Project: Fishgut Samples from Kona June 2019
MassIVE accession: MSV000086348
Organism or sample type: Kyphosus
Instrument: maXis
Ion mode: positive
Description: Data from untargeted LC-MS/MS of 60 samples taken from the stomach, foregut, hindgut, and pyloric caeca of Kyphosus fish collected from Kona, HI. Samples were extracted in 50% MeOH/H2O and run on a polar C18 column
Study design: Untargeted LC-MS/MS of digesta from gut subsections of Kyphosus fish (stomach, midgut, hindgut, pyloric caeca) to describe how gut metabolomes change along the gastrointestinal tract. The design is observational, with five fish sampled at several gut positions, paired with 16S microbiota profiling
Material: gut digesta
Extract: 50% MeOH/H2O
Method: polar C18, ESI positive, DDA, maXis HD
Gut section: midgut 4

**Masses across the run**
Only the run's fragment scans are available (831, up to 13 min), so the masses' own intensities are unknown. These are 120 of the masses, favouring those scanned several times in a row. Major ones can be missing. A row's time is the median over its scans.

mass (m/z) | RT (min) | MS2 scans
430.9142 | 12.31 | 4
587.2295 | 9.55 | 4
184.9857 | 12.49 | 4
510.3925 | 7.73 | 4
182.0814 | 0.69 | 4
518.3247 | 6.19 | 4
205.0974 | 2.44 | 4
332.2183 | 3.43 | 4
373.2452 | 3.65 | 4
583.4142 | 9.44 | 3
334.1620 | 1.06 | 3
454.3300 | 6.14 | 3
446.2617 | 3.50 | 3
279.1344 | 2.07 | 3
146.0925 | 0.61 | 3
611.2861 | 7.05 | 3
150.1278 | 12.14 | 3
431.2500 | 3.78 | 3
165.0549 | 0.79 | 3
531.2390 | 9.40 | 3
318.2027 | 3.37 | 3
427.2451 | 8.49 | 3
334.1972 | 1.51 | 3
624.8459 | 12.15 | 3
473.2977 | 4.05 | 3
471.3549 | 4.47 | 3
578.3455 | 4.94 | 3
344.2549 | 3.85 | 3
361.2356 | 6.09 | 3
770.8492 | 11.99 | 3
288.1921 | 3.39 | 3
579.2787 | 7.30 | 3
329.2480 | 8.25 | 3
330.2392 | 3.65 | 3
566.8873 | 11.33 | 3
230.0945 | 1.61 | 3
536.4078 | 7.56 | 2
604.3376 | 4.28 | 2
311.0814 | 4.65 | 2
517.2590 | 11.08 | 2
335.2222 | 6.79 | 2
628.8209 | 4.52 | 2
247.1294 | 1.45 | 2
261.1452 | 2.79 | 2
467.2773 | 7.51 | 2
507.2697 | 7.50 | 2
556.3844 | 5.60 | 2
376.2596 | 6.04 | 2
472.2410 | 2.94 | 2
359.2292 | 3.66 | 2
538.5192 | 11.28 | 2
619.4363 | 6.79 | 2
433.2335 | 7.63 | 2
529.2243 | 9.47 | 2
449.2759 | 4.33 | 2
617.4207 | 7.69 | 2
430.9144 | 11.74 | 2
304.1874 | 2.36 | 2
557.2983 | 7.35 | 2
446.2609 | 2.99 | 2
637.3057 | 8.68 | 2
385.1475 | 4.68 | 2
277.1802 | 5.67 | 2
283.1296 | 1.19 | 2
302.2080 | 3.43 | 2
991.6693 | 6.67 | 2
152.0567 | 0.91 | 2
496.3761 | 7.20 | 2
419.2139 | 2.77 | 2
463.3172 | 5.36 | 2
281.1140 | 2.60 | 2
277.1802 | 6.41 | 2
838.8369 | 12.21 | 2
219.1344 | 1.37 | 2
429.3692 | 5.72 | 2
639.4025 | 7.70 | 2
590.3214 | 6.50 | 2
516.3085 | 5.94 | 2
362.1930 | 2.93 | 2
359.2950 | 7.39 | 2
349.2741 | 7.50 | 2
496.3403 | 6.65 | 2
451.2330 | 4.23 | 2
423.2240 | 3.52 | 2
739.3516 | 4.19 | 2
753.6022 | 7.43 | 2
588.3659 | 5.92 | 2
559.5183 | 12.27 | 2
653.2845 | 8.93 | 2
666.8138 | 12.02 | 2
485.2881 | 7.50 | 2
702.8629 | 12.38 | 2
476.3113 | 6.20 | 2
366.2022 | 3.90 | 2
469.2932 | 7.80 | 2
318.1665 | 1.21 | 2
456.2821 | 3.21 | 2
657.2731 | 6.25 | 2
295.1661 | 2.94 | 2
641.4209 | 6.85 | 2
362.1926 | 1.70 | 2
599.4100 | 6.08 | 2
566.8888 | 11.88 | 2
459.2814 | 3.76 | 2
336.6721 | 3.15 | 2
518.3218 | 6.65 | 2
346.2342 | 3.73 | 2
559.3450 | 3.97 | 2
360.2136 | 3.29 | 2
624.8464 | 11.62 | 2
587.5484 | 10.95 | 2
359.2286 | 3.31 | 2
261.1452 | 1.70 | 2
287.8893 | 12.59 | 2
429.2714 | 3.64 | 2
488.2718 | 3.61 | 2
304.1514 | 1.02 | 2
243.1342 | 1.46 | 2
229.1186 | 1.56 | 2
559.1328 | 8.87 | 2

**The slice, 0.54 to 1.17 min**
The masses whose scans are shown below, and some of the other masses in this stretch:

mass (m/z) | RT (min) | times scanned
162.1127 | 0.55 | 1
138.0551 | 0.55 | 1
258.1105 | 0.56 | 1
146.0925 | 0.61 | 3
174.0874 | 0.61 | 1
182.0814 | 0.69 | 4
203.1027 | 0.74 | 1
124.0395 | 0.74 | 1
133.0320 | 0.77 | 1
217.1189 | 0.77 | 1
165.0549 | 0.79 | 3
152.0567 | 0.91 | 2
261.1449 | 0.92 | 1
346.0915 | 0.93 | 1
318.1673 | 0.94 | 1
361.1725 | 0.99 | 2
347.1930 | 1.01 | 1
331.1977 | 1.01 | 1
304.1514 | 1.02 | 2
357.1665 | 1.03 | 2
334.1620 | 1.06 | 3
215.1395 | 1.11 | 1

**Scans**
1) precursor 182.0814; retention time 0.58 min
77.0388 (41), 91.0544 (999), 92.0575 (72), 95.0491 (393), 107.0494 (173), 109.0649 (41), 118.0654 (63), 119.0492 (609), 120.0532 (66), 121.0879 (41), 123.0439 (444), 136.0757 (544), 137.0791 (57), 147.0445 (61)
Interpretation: [M+H]+, C9H11NO3, NC(Cc1ccc(O)cc1)C(=O)O, Tyrosine [level 2].
Peak formulas, by exact mass:
- 77.0388 = C6H5+ phenyl
- 91.0544 = C7H7+ benzyl/tropylium
- 95.0491 = C6H7O+ from *c1ccc(O)cc1
- 107.0494 = C7H7O+ hydroxybenzyl
- 109.0649 = C7H9O+ from *Cc1ccc(O)cc1
- 118.0654 = C8H8N+ loss of CH2O2 + H2O
- 119.0492 = C8H7O+ loss of CH5NO2
- 123.0439 = C7H7O2+ loss of C2H5NO
- 136.0757 = C8H10NO+ tyrosine immonium
- 147.0445 = C9H7O2+ loss of H2O + NH3

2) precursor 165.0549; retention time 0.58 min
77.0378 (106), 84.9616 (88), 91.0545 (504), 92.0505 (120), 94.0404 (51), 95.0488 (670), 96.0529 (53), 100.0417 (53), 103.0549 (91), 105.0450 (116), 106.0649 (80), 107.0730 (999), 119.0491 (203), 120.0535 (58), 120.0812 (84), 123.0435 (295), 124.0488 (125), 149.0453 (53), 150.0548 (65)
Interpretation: The ion is C9H9O3+. Another ion of the same compound would help confirm this.
Peak formulas, by exact mass:
- 77.0378 = C6H5+ loss of C3H4O3
- 91.0545 = C7H7+ loss of C2H2O3
- 95.0488 = C6H7O+ loss of C3H2O2
- 103.0549 = C8H7+ loss of CH2O3
- 119.0491 = C8H7O+ loss of CH2O2
- 123.0435 = C7H7O2+ loss of C2H2O

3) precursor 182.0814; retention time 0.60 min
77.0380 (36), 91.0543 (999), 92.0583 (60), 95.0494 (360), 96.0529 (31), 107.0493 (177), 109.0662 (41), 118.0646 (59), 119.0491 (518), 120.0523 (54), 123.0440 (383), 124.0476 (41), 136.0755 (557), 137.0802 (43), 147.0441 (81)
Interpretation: Level 2: Tyrosine | C9H11NO3 | [M+H]+ | NC(Cc1ccc(O)cc1)C(=O)O.
Peak formulas, by exact mass:
- 77.0380 = C6H5+ phenyl
- 91.0543 = C7H7+ benzyl/tropylium
- 95.0494 = C6H7O+ from *c1ccc(O)cc1
- 107.0493 = C7H7O+ hydroxybenzyl
- 118.0646 = C8H8N+ loss of CH2O2 + H2O
- 119.0491 = C8H7O+ loss of CH5NO2
- 123.0440 = C7H7O2+ loss of C2H5NO
- 136.0755 = C8H10NO+ tyrosine immonium
- 147.0441 = C9H7O2+ loss of H2O + NH3

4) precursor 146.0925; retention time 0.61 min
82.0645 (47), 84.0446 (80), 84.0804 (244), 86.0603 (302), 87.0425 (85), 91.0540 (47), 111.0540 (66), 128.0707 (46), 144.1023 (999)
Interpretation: C5H12N3O2+; most likely C5H11N3O2 as [M+H]+. No structure assigned.

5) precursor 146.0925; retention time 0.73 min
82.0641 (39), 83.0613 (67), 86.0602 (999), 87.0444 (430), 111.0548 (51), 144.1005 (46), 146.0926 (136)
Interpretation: C5H12N3O2+; most likely C5H11N3O2 as [M+H]+. No structure assigned. Class: Carboxylic acids and derivatives.
Peak formulas, by exact mass:
- 83.0613 = C4H7N2+ loss of CH5NO2
- 86.0602 = C4H8NO+ loss of CH4N2O
- 87.0444 = C4H7O2+ loss of CH5N3
- 111.0548 = C5H7N2O+ loss of H2O + NH3
- 146.0926 = precursor
Structure candidates for C5H11N3O2 [M+H]+, most likely first:
- 0.48 4-guanidinobutanoic acid, NC(N)=NCCCC(=O)O
- 0.05 4-(hydrazinylmethylideneamino)butanoic acid, NN=CNCCCC(=O)O
- 0.47 something else

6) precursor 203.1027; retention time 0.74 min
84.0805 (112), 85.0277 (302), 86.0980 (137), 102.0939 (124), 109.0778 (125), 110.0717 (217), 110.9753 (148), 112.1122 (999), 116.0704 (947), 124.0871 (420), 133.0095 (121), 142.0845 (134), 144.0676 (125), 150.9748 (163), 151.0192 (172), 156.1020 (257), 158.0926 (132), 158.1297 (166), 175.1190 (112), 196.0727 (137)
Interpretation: C8H15N2O4+; most likely C8H14N2O4 as [M+H]+. No structure assigned.
Peak formulas, by exact mass:
- 84.0805 = C5H10N+
- 85.0277 = C4H5O2+
- 112.1122 = C7H14N+ loss of CHNO4
- 116.0704 = C5H10NO2+ loss of C3H5NO2
Structure candidates for C8H14N2O4 [M+H]+, most likely first:
- 0.10 Ser-Pro, NC(CO)C(=O)N1CCCC1C(=O)O
- 0.04 N6 -Allyloxycarbonyl-I-lysine (AlocLys), C=CCOC(=O)NCCC(N)C(=O)O
- 0.86 something else

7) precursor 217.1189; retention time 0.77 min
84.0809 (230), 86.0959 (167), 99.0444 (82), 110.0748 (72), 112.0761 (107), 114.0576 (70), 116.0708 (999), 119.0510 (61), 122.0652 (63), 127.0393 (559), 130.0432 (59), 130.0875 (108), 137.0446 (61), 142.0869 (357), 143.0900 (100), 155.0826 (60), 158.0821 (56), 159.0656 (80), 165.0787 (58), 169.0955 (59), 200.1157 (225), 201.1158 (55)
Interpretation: C9H17N2O4+; most likely C9H16N2O4 as [M+H]+. No structure assigned. Class: Carboxylic acids and derivatives.
Peak formulas, by exact mass:
- 84.0809 = C5H10N+
- 86.0959 = C5H12N+
- 99.0444 = C5H7O2+
- 112.0761 = C6H10NO+
- 116.0708 = C5H10NO2+
- 127.0393 = C6H7O3+ loss of C3H10N2O
- 142.0869 = C7H12NO2+ loss of C2H5NO2
- 155.0826 = C7H11N2O2+ loss of C2H6O2
- 158.0821 = C7H12NO3+ loss of C2H5NO
- 159.0656 = C7H11O4+ loss of C2H6N2
Structure candidates for C9H16N2O4 [M+H]+, most likely first:
- 0.14 2,5-Bis(acetylamino)pentanoic acid, CC(=O)NCCCC(NC(C)=O)C(=O)O
- 0.86 something else

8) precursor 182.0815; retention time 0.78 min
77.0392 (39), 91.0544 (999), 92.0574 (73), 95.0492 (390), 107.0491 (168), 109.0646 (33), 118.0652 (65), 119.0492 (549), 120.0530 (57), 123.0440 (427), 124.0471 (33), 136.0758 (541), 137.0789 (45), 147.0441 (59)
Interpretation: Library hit: Tyrosine; C9H11NO3; [M+H]+; NC(Cc1ccc(O)cc1)C(=O)O.
Peak formulas, by exact mass:
- 77.0392 = C6H5+ phenyl
- 91.0544 = C7H7+ benzyl/tropylium
- 95.0492 = C6H7O+ from *c1ccc(O)cc1
- 107.0491 = C7H7O+ hydroxybenzyl
- 109.0646 = C7H9O+ from *Cc1ccc(O)cc1
- 118.0652 = C8H8N+ loss of CH2O2 + H2O
- 119.0492 = C8H7O+ loss of CH5NO2
- 123.0440 = C7H7O2+ loss of C2H5NO
- 136.0758 = C8H10NO+ tyrosine immonium
- 147.0441 = C9H7O2+ loss of H2O + NH3

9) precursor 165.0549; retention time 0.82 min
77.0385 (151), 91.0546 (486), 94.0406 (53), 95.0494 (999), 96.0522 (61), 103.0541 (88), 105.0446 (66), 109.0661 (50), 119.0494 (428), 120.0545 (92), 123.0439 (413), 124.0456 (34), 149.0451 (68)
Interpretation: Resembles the [M+H-H2O]+ spectrum of Tropic acid (O=C(O)C(CO)c1ccccc1, m/z 149.0597); the precursor differs by +O. Ion formula C9H9O3+. The link is tentative.
Peak formulas, by exact mass:
- 77.0385 = C6H5+ loss of C3H4O3
- 91.0546 = C7H7+ loss of C2H2O3
- 95.0494 = C6H7O+ loss of C3H2O2
- 103.0541 = C8H7+ loss of CH2O3
- 119.0494 = C8H7O+ loss of CH2O2
- 123.0439 = C7H7O2+ loss of C2H2O

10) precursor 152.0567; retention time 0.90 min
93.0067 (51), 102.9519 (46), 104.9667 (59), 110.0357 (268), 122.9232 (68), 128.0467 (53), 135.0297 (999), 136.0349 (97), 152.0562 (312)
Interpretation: The ion is C5H6N5O+.
Peak formulas, by exact mass:
- 110.0357 = C4H4N3O+ loss of CH2N2
- 135.0297 = C5H3N4O+ loss of NH3
- 152.0562 = precursor

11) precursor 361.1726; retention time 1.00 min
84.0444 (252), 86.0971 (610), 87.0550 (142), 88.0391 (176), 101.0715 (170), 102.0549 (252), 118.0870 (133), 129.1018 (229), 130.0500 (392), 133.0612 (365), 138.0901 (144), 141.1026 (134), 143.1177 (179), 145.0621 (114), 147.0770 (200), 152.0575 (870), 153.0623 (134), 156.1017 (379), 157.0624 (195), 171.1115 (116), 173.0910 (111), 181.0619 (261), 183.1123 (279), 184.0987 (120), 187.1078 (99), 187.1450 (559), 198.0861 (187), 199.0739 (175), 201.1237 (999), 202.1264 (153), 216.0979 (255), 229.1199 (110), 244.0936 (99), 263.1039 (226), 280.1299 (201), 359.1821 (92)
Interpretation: C14H25N4O7+; most likely C14H24N4O7 as [M+H]+. No structure assigned.
Peak formulas, by exact mass:
- 84.0444 = C4H6NO+
- 86.0971 = C5H12N+
- 87.0550 = C3H7N2O+
- 88.0391 = C3H6NO2+
- 101.0715 = C4H9N2O+
- 102.0549 = C4H8NO2+
- 118.0870 = C5H12NO2+
- 129.1018 = C6H13N2O+
- 130.0500 = C5H8NO3+
- 133.0612 = C4H9N2O3+
- 138.0901 = C6H10N4+•
- 141.1026 = C7H13N2O+
- 143.1177 = C7H15N2O+
- 147.0770 = C5H11N2O3+
- 152.0575 = C7H8N2O2+•
- 156.1017 = C8H14NO2+
- 183.1123 = C9H15N2O2+
- 184.0987 = C12H12N2+•
- 187.1078 = C8H15N2O3+
- 187.1450 = C9H19N2O2+
- 199.0739 = C11H9N3O+•
- 201.1237 = C9H17N2O3+
- 216.0979 = C8H14N3O4+
- 244.0936 = C9H14N3O5+
- 280.1299 = C13H18N3O4+

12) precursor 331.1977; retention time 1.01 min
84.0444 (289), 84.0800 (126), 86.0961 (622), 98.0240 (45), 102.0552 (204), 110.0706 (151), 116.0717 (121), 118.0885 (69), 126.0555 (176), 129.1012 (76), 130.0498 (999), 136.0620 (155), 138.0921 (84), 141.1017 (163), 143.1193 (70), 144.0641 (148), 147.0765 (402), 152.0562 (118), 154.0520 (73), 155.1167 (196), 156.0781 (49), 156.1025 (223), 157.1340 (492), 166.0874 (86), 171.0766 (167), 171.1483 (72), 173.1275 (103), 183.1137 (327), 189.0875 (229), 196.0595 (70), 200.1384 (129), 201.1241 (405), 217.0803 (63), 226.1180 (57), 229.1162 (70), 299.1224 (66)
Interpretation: Ion formula probably C14H27N4O5+.
Peak formulas, by exact mass:
- 84.0444 = C4H6NO+
- 84.0800 = C5H10N+
- 86.0961 = C5H12N+
- 98.0240 = C4H4NO2+
- 102.0552 = C4H8NO2+
- 110.0706 = C5H8N3+
- 126.0555 = C6H8NO2+
- 130.0498 = C5H8NO3+
- 138.0921 = C8H12NO+
- 141.1017 = C7H13N2O+
- 147.0765 = C5H11N2O3+
- 152.0562 = C4H10NO5+
- 156.1025 = C8H14NO2+
- 157.1340 = C8H17N2O+
- 171.0766 = C7H11N2O3+
- 171.1483 = C9H19N2O+
- 183.1137 = C9H15N2O2+
- 189.0875 = C7H13N2O4+
- 201.1241 = C9H17N2O3+
- 226.1180 = C10H16N3O3+

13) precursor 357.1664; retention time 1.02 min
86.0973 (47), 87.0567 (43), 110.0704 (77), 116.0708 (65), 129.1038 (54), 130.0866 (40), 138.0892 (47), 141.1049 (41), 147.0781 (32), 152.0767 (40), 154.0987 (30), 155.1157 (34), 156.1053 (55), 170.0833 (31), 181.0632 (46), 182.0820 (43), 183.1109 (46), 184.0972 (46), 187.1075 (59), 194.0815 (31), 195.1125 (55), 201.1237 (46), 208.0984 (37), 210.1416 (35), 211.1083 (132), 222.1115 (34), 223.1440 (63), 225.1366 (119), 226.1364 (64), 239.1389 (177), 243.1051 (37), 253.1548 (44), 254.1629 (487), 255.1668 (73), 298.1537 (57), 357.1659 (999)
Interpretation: Losses from the precursor: C6H10O4 to 211.1083, C6H10O5 to 195.1125. Fragments with one fitting formula: 130.0866 C6H12NO2+, 116.0708 C5H10NO2+.

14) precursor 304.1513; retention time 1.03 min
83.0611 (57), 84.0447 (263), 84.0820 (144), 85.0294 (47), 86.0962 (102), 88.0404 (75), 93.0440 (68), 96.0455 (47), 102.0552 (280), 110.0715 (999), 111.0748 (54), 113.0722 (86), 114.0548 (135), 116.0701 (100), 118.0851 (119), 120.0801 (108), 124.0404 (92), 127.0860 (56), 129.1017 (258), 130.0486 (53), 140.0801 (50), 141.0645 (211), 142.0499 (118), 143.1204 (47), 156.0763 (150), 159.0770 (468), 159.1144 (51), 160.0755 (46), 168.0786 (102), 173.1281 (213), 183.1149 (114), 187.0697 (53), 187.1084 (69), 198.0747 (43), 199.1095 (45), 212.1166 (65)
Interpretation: C12H22N3O6+; most likely C12H21N3O6 as [M+H]+. No structure assigned.
Peak formulas, by exact mass:
- 83.0611 = C4H7N2+
- 84.0447 = C4H6NO+
- 85.0294 = C4H5O2+
- 86.0962 = C5H12N+
- 93.0440 = C5H5N2+
- 102.0552 = C4H8NO2+
- 110.0715 = C5H8N3+
- 114.0548 = C5H8NO2+
- 116.0701 = C5H10NO2+
- 127.0860 = C6H11N2O+
- 129.1017 = C6H13N2O+
- 142.0499 = C6H8NO3+
- 156.0763 = C6H10N3O2+
- 159.0770 = C6H11N2O3+
- 160.0755 = C10H10NO+
- 168.0786 = C9H12O3+•
- 173.1281 = C8H17N2O2+
- 187.1084 = C8H15N2O3+
Structure candidates for C12H21N3O6 [M+H]+, most likely first:
- 0.23 Gly-Glu-Val, CC(C)C(NC(=O)C(CCC(=O)O)NC(=O)CN)C(=O)O
- 0.77 something else

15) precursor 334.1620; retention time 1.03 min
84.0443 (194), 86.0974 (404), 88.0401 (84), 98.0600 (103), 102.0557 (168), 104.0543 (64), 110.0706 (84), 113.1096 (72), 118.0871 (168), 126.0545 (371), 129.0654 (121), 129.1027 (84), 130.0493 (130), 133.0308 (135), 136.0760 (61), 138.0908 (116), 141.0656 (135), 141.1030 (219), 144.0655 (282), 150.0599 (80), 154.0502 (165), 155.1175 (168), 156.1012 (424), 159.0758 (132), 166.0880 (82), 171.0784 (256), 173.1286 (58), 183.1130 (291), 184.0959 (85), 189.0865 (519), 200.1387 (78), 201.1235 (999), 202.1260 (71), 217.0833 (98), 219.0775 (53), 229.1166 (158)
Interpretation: C13H24N3O7+; most likely C13H23N3O7 as [M+H]+. No structure assigned.
Peak formulas, by exact mass:
- 84.0443 = C4H6NO+
- 86.0974 = C5H12N+
- 88.0401 = C3H6NO2+
- 98.0600 = C5H8NO+
- 102.0557 = C4H8NO2+
- 110.0706 = C5H8N3+
- 118.0871 = C5H12NO2+
- 126.0545 = C6H8NO2+
- 129.0654 = C5H9N2O2+
- 129.1027 = C6H13N2O+
- 130.0493 = C5H8NO3+
- 136.0760 = C8H10NO+
- 138.0908 = C8H12NO+
- 141.0656 = C6H9N2O2+
- 141.1030 = C7H13N2O+
- 144.0655 = C6H10NO3+
- 154.0502 = C7H8NO3+
- 155.1175 = C8H15N2O+
- 156.1012 = C8H14NO2+
- 159.0758 = C6H11N2O3+
- 171.0784 = C10H9N3+•
- 173.1286 = C8H17N2O2+
- 183.1130 = C9H15N2O2+
- 189.0865 = C7H13N2O4+
- 200.1387 = C9H18N3O2+
- 201.1235 = C9H17N2O3+
- 219.0775 = C11H11N2O3+

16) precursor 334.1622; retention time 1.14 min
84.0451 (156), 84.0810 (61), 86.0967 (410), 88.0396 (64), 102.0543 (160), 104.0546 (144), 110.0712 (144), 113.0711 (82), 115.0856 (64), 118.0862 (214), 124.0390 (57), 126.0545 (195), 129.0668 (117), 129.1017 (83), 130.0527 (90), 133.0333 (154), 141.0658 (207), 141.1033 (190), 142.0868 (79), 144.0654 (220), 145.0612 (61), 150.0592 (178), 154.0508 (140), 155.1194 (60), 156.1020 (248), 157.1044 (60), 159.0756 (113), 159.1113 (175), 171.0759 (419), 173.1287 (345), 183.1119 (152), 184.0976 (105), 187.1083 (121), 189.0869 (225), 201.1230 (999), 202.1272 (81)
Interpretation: C13H24N3O7+; most likely C13H23N3O7 as [M+H]+. No structure assigned.
Peak formulas, by exact mass:
- 84.0451 = C4H6NO+
- 84.0810 = C5H10N+
- 86.0967 = C5H12N+
- 88.0396 = C3H6NO2+
- 102.0543 = C4H8NO2+
- 110.0712 = C5H8N3+
- 113.0711 = C5H9N2O+
- 118.0862 = C5H12NO2+
- 124.0390 = C6H6NO2+
- 126.0545 = C6H8NO2+
- 129.0668 = C5H9N2O2+
- 129.1017 = C6H13N2O+
- 141.0658 = C6H9N2O2+
- 141.1033 = C7H13N2O+
- 142.0868 = C7H12NO2+
- 144.0654 = C6H10NO3+
- 145.0612 = C5H9N2O3+
- 154.0508 = C7H8NO3+
- 156.1020 = C8H14NO2+
- 159.0756 = C6H11N2O3+
- 171.0759 = C7H11N2O3+
- 173.1287 = C8H17N2O2+
- 183.1119 = C9H15N2O2+
- 184.0976 = C9H14NO3+
- 187.1083 = C8H15N2O3+
- 189.0869 = C7H13N2O4+
- 201.1230 = C9H17N2O3+

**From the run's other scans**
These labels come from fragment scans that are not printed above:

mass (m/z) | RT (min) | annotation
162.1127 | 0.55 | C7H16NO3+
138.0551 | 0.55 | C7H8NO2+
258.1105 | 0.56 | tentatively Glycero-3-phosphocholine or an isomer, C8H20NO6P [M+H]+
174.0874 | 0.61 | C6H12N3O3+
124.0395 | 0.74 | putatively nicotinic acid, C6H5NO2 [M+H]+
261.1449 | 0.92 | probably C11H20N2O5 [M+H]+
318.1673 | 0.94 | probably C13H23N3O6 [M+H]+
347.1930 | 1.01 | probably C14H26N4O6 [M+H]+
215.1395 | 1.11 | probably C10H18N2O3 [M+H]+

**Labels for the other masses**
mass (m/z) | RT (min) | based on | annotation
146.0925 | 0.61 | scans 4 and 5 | probably C5H11N3O2 [M+H]+
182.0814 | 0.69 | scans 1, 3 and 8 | putatively Tyrosine, C9H11NO3 [M+H]+
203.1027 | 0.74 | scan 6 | probably C8H14N2O4 [M+H]+
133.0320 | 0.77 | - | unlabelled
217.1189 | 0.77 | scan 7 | probably C9H16N2O4 [M+H]+
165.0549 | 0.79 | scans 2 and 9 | probably C9H9O3+
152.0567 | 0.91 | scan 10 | C5H6N5O+
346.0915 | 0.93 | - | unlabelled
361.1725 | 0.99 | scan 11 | probably C14H24N4O7 [M+H]+
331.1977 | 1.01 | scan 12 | tentatively C14H27N4O5+
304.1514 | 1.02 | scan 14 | probably C12H21N3O6 [M+H]+
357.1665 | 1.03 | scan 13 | unlabelled
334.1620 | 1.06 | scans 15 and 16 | probably C13H23N3O7 [M+H]+